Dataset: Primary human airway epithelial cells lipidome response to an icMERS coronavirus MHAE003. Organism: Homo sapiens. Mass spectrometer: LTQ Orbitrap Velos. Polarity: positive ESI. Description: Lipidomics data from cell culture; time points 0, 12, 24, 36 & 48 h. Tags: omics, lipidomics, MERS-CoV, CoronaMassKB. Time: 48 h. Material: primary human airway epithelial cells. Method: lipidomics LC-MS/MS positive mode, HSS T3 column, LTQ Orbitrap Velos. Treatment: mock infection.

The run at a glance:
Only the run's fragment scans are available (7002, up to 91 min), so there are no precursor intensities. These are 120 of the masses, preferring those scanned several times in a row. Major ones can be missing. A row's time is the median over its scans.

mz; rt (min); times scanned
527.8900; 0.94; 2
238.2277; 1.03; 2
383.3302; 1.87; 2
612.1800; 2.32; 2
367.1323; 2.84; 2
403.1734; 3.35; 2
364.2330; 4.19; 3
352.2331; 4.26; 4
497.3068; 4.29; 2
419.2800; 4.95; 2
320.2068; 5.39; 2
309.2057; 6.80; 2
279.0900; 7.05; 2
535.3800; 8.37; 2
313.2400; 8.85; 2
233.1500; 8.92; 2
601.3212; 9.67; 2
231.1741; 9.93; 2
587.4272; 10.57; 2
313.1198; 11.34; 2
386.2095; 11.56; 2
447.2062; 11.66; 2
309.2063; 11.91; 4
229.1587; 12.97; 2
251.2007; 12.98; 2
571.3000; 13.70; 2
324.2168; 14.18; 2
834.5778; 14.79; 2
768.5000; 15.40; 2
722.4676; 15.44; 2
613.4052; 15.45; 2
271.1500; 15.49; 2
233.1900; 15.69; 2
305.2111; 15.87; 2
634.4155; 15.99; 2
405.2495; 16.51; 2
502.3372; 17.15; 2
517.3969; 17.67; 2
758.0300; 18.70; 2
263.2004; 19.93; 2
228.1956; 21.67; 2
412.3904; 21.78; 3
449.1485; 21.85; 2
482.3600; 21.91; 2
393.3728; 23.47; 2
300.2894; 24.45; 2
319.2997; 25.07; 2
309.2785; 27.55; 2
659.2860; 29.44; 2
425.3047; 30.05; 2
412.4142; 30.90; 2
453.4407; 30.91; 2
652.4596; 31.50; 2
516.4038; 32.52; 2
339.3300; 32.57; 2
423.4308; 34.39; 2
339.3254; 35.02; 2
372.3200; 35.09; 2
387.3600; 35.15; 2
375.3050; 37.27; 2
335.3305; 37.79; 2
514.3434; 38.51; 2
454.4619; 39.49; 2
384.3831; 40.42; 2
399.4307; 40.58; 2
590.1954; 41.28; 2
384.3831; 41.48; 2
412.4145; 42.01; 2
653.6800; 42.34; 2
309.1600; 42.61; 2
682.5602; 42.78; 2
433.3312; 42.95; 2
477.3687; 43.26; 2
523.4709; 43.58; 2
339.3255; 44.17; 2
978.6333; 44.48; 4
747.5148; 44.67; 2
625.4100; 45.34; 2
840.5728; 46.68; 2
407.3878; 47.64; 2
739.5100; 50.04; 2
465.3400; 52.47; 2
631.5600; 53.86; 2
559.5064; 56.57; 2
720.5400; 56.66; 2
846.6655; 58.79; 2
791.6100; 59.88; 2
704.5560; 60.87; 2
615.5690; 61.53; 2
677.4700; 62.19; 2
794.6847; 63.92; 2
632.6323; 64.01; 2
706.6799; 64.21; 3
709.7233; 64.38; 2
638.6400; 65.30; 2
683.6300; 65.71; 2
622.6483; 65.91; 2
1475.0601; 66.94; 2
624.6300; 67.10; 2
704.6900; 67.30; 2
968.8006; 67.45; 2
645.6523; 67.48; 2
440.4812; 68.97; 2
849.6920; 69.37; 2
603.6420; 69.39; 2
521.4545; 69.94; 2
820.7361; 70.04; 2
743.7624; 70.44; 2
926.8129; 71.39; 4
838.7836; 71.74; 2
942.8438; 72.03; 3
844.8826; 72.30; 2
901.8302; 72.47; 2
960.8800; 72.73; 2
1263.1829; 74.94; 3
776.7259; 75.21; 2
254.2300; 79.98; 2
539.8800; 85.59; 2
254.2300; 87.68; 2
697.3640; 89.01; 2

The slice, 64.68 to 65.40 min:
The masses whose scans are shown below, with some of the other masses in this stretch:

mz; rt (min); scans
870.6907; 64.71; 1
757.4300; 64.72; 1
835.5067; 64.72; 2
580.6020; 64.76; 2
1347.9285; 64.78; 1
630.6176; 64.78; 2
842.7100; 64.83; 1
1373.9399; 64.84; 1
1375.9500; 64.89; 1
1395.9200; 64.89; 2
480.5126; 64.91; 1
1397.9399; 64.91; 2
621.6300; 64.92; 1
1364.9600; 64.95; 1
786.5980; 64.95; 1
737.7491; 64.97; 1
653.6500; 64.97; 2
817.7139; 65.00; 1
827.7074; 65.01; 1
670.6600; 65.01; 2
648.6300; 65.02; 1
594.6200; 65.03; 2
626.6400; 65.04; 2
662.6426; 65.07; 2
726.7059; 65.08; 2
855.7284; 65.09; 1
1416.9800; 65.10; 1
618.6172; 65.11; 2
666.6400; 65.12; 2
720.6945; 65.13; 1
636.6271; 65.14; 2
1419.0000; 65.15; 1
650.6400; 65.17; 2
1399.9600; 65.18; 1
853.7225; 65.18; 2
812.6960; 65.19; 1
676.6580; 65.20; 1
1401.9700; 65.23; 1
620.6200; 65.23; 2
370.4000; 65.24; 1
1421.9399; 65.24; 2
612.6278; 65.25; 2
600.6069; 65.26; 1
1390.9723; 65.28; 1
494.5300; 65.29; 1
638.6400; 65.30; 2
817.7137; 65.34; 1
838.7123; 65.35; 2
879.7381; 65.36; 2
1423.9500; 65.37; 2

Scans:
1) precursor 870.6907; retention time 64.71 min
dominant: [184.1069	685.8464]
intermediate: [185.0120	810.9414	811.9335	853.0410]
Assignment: Tentative composition C50H97NO8P+. This scan alone may not settle the call. Much of the strong signal is not assigned to this ion.

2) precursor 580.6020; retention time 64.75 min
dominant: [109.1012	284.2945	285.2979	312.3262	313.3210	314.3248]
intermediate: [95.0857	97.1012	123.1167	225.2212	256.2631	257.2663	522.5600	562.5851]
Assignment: Composition C38H78NO2+; not identified further. This scan alone may not settle the call.

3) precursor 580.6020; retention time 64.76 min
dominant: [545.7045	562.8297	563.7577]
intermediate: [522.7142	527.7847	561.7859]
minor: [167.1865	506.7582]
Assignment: Composition C38H78NO2+; not identified further. This scan alone may not settle the call. Much of the strong signal is not assigned to this ion.

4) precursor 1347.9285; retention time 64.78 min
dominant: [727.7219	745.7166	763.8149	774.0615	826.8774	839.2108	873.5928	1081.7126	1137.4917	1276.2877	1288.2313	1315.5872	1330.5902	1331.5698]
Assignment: Tentative composition C71H138NaO17P2+. Much of the strong signal is not assigned to this ion.

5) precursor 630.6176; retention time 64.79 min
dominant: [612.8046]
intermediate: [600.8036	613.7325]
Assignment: Composition C42H80NO2+; not identified further. This scan alone may not settle the call. Much of the strong signal is not assigned to this ion.

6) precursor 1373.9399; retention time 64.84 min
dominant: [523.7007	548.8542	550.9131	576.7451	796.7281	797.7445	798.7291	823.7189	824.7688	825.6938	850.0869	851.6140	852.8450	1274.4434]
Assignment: Tentative composition C75H139O17P2+. This ion alone may not settle the call. Much of the strong signal is not assigned to this ion.

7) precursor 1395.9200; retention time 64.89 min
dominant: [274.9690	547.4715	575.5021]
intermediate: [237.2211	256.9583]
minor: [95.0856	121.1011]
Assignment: Likely formula C75H138O17P2 ([M+Na]+, ion C75H138NaO17P2+). Much of the strong signal is not assigned to this ion.

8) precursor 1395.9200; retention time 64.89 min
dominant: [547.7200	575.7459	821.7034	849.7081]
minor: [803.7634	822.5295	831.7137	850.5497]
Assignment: Tentative composition C75H138NaO17P2+. This scan alone may not settle the call. Much of the strong signal is not assigned to this ion.

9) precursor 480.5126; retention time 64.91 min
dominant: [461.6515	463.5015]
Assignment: Tentative composition C32H66NO+. This scan alone may not settle the call.

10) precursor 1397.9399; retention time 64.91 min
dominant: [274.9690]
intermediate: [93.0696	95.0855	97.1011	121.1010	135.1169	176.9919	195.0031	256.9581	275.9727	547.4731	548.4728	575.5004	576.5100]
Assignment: Tentative composition C75H138NaO17P2+. What was isolated is the M+2 isotope of that ion.

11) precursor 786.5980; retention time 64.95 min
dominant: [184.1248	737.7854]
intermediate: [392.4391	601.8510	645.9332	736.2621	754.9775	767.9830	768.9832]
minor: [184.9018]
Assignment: Tentative composition C44H85NO8P+. Much of the strong signal is not assigned to this ion.

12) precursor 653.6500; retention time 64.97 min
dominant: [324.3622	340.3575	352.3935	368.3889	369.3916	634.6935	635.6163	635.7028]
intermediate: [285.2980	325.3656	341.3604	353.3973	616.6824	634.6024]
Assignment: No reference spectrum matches. No formula scored well.

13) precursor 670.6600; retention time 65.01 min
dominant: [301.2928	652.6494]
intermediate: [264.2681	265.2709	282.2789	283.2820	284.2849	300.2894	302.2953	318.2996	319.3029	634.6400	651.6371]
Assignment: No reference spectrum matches. Candidate ion formulas, none certain: C44H84N3O+, score 0.11. Neutral losses: H2O to 652.6494, 2 H2O to 634.6400.

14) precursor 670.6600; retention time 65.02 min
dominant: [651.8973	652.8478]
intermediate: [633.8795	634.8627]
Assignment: Tentative composition C42H86NO4+. What was isolated is the M+2 isotope of that ion.

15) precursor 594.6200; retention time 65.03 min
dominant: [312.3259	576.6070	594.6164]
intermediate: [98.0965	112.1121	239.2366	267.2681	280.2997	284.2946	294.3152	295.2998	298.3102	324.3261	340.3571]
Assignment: Likely formula C39H79NO2 ([M+H]+, ion C39H80NO2+).
Assigned peaks: 98.0965: C6H12N+; 112.1121: C7H14N+; 239.2366: C16H31O+; 267.2681: C18H35O+; 280.2997: C19H38N+; 284.2946: C18H38NO+; 294.3152: C20H40N+; 295.2998: C20H39O+; 298.3102: C19H40NO+; 312.3259: C20H42NO+; 324.3261: C21H42NO+; 340.3571: C22H46NO+; 576.6070: C39H78NO+; 594.6164: precursor

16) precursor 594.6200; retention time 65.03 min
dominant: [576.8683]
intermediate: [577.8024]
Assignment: Composition C39H80NO2+; not identified further. This scan alone may not settle the call.

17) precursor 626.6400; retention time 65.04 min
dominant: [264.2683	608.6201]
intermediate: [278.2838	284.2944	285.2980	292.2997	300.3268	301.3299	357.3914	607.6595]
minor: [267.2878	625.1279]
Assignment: Likely inorganic or metal-containing ion. This scan alone may not settle the call.

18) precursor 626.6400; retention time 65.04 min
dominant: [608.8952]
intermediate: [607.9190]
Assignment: Likely inorganic or metal-containing ion.

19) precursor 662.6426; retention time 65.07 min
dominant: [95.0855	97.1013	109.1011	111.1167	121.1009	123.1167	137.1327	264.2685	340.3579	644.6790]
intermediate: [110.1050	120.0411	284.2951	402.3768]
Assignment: Likely the lipid Cer 43:2;O2 (C43H83NO3, [M+H]+).
Assigned peaks: 95.0855: C7H11+; 97.1013: C7H13+; 109.1011: C8H13+; 111.1167: C8H15+; 121.1009: C9H13+; 123.1167: C9H15+; 137.1327: C10H17+; 264.2685: C18H34N+; 284.2951: C18H38NO+; 340.3579: C22H46NO+

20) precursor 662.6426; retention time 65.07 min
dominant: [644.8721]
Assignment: Composition C43H84NO3+; not identified further. This scan alone may not settle the call. Much of the strong signal is not assigned to this ion.

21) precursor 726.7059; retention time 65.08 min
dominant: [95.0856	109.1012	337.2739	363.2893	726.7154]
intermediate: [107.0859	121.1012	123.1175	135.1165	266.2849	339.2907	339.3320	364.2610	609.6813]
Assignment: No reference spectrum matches. No formula scored well. Small ions: 135.1165 C10H15+, 123.1175 C9H15+, 121.1012 C9H13+, 109.1012 C8H13+, 107.0859 C8H11+, 95.0856 C7H11+.

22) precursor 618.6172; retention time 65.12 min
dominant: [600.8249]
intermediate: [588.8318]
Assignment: Composition C41H80NO2+; not identified further. This scan alone may not settle the call. Much of the strong signal is not assigned to this ion.

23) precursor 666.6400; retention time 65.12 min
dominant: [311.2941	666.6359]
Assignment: Tentative composition C42H84NO4+. This scan alone may not settle the call.
Ranked candidates for C42H84NO4 [M]+: dimethylbis[2-(octadecanoyloxy)ethyl]azanium, CCCCCCCCCCCCCCCCCC(=O)OCC[N+](C)(C)CCOC(=O)CCCCCCCCCCCCCCCCC 10%; not listed 90%
Assigned peaks: 311.2941: C20H39O2+; 666.6359: precursor

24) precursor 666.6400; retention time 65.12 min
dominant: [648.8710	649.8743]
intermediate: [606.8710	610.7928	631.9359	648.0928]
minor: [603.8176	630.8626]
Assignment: Tentative composition C42H84NO4+. This scan alone may not settle the call.

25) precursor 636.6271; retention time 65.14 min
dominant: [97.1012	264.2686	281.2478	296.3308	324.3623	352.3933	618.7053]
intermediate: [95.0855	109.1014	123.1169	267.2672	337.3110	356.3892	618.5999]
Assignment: Likely the lipid Cer 41:1;O2 (C41H81NO3, [M+H]+).
Assigned peaks: 95.0855: C7H11+; 97.1012: C7H13+; 109.1014: C8H13+; 123.1169: C9H15+; 264.2686: C18H34N+; 267.2672: C18H35O+; 281.2478: C18H33O2+; 296.3308: C20H42N+; 324.3623: C22H46N+; 337.3110: C22H41O2+; 352.3933: C24H50N+; 356.3892: C23H50NO+

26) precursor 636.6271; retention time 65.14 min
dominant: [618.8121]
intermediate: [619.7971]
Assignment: Tentative composition C41H82NO3+.

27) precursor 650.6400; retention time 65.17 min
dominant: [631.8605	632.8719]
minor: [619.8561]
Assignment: Composition C42H84NO3+; not identified further. This scan alone may not settle the call. Much of the strong signal is not assigned to this ion.

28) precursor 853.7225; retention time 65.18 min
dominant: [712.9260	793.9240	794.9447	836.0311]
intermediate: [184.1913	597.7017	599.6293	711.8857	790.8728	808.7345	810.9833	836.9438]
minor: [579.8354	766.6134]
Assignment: Tentative composition C50H97N2O8+. This ion alone may not settle the call. Much of the strong signal is not assigned to this ion.

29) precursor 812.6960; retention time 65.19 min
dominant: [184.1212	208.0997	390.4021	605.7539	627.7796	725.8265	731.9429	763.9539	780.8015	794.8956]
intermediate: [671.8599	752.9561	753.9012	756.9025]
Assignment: Tentative composition C48H94NO8+. Much of the strong signal is not assigned to this ion.

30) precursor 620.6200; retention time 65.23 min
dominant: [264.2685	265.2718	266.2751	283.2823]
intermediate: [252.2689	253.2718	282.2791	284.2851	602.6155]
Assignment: Tentative composition C41H80NO2+. What was isolated is the M+2 isotope of that ion.

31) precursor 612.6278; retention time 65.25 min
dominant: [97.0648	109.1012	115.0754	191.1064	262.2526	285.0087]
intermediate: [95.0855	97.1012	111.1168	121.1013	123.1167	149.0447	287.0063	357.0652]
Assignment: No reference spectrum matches. Candidate ion formulas, none certain: C39H82NO3+, score 0.42. Small ions: 123.1167 C9H15+, 121.1013 C9H13+, 111.1168 C8H15+, 109.1012 C8H13+, 97.1012 C7H13+, 95.0855 C7H11+.

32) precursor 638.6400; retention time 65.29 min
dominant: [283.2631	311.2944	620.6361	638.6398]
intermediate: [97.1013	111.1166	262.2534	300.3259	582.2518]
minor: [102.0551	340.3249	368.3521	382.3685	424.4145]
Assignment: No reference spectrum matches. Candidate ion formulas, none certain: C41H84NO3+, score 0.39. Small ions: 111.1166 C8H15+, 102.0551 C4H8NO2+, 97.1013 C7H13+.

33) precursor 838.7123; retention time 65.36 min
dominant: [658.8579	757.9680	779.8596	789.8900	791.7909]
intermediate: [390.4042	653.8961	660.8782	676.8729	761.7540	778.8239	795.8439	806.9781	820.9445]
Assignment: Composition C50H96NO8+; not identified further. This scan alone may not settle the call. Much of the strong signal is not assigned to this ion.

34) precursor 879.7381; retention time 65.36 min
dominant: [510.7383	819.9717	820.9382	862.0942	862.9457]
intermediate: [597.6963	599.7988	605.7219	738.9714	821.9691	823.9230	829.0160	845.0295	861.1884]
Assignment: Tentative composition C52H99N2O8+. This ion alone may not settle the call.

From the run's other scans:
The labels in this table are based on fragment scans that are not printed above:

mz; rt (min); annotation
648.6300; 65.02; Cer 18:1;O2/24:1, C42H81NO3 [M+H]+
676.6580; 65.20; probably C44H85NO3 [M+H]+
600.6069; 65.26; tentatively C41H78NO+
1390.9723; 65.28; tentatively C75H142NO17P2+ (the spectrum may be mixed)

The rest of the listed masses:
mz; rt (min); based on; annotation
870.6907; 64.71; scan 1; tentatively C50H97NO8P+ (the spectrum may be mixed)
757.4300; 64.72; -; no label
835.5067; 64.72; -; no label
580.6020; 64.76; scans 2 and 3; probably C38H78NO2+
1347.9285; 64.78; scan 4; tentatively C71H138NaO17P2+ (the spectrum may be mixed)
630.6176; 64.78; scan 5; probably C42H80NO2+ (the spectrum may be mixed)
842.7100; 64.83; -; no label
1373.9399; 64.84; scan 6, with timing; probably [M+H]+ of the molecule that gives 1395.9200 (C75H138O17P2)
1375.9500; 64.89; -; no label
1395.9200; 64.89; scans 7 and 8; probably C75H138O17P2 [M+Na]+ (the spectrum may be mixed)
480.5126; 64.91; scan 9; tentatively C32H66NO+
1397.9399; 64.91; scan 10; perhaps an isotope peak of C75H138NaO17P2+
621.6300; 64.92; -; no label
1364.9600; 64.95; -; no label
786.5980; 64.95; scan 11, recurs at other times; tentatively C44H85NO8P+ (the spectrum may be mixed) (perhaps background, or a peak's tail)
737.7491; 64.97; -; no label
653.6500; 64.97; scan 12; no label
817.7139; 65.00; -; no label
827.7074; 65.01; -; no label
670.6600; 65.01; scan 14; perhaps an isotope peak of C42H86NO4+
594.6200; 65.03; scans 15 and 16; probably C39H79NO2 [M+H]+
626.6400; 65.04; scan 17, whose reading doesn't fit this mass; no label
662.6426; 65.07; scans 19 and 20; likely Cer 43:2;O2, C43H83NO3 [M+H]+
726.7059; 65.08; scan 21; no label
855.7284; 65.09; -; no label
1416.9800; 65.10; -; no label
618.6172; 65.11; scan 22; probably C41H80NO2+ (the spectrum may be mixed)
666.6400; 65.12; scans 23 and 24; tentatively C42H84NO4+
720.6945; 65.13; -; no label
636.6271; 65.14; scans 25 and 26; likely Cer 41:1;O2, C41H81NO3 [M+H]+
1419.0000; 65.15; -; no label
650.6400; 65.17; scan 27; probably C42H84NO3+ (the spectrum may be mixed)
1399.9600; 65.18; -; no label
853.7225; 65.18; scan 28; tentatively C50H97N2O8+ (the spectrum may be mixed)
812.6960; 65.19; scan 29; tentatively C48H94NO8+ (the spectrum may be mixed)
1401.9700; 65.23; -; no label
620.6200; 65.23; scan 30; perhaps an isotope peak of C41H80NO2+
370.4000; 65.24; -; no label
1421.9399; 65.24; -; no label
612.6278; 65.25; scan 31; no label
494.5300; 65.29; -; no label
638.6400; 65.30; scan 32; no label
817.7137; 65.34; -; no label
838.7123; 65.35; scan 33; probably C50H96NO8+ (the spectrum may be mixed)
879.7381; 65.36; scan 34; tentatively C52H99N2O8+
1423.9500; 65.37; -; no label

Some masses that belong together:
- At 64.89 min, 2 masses probably come from one molecule, C75H138O17P2: 1395.9200 [M+Na]+ and 1373.9399 [M+H]+.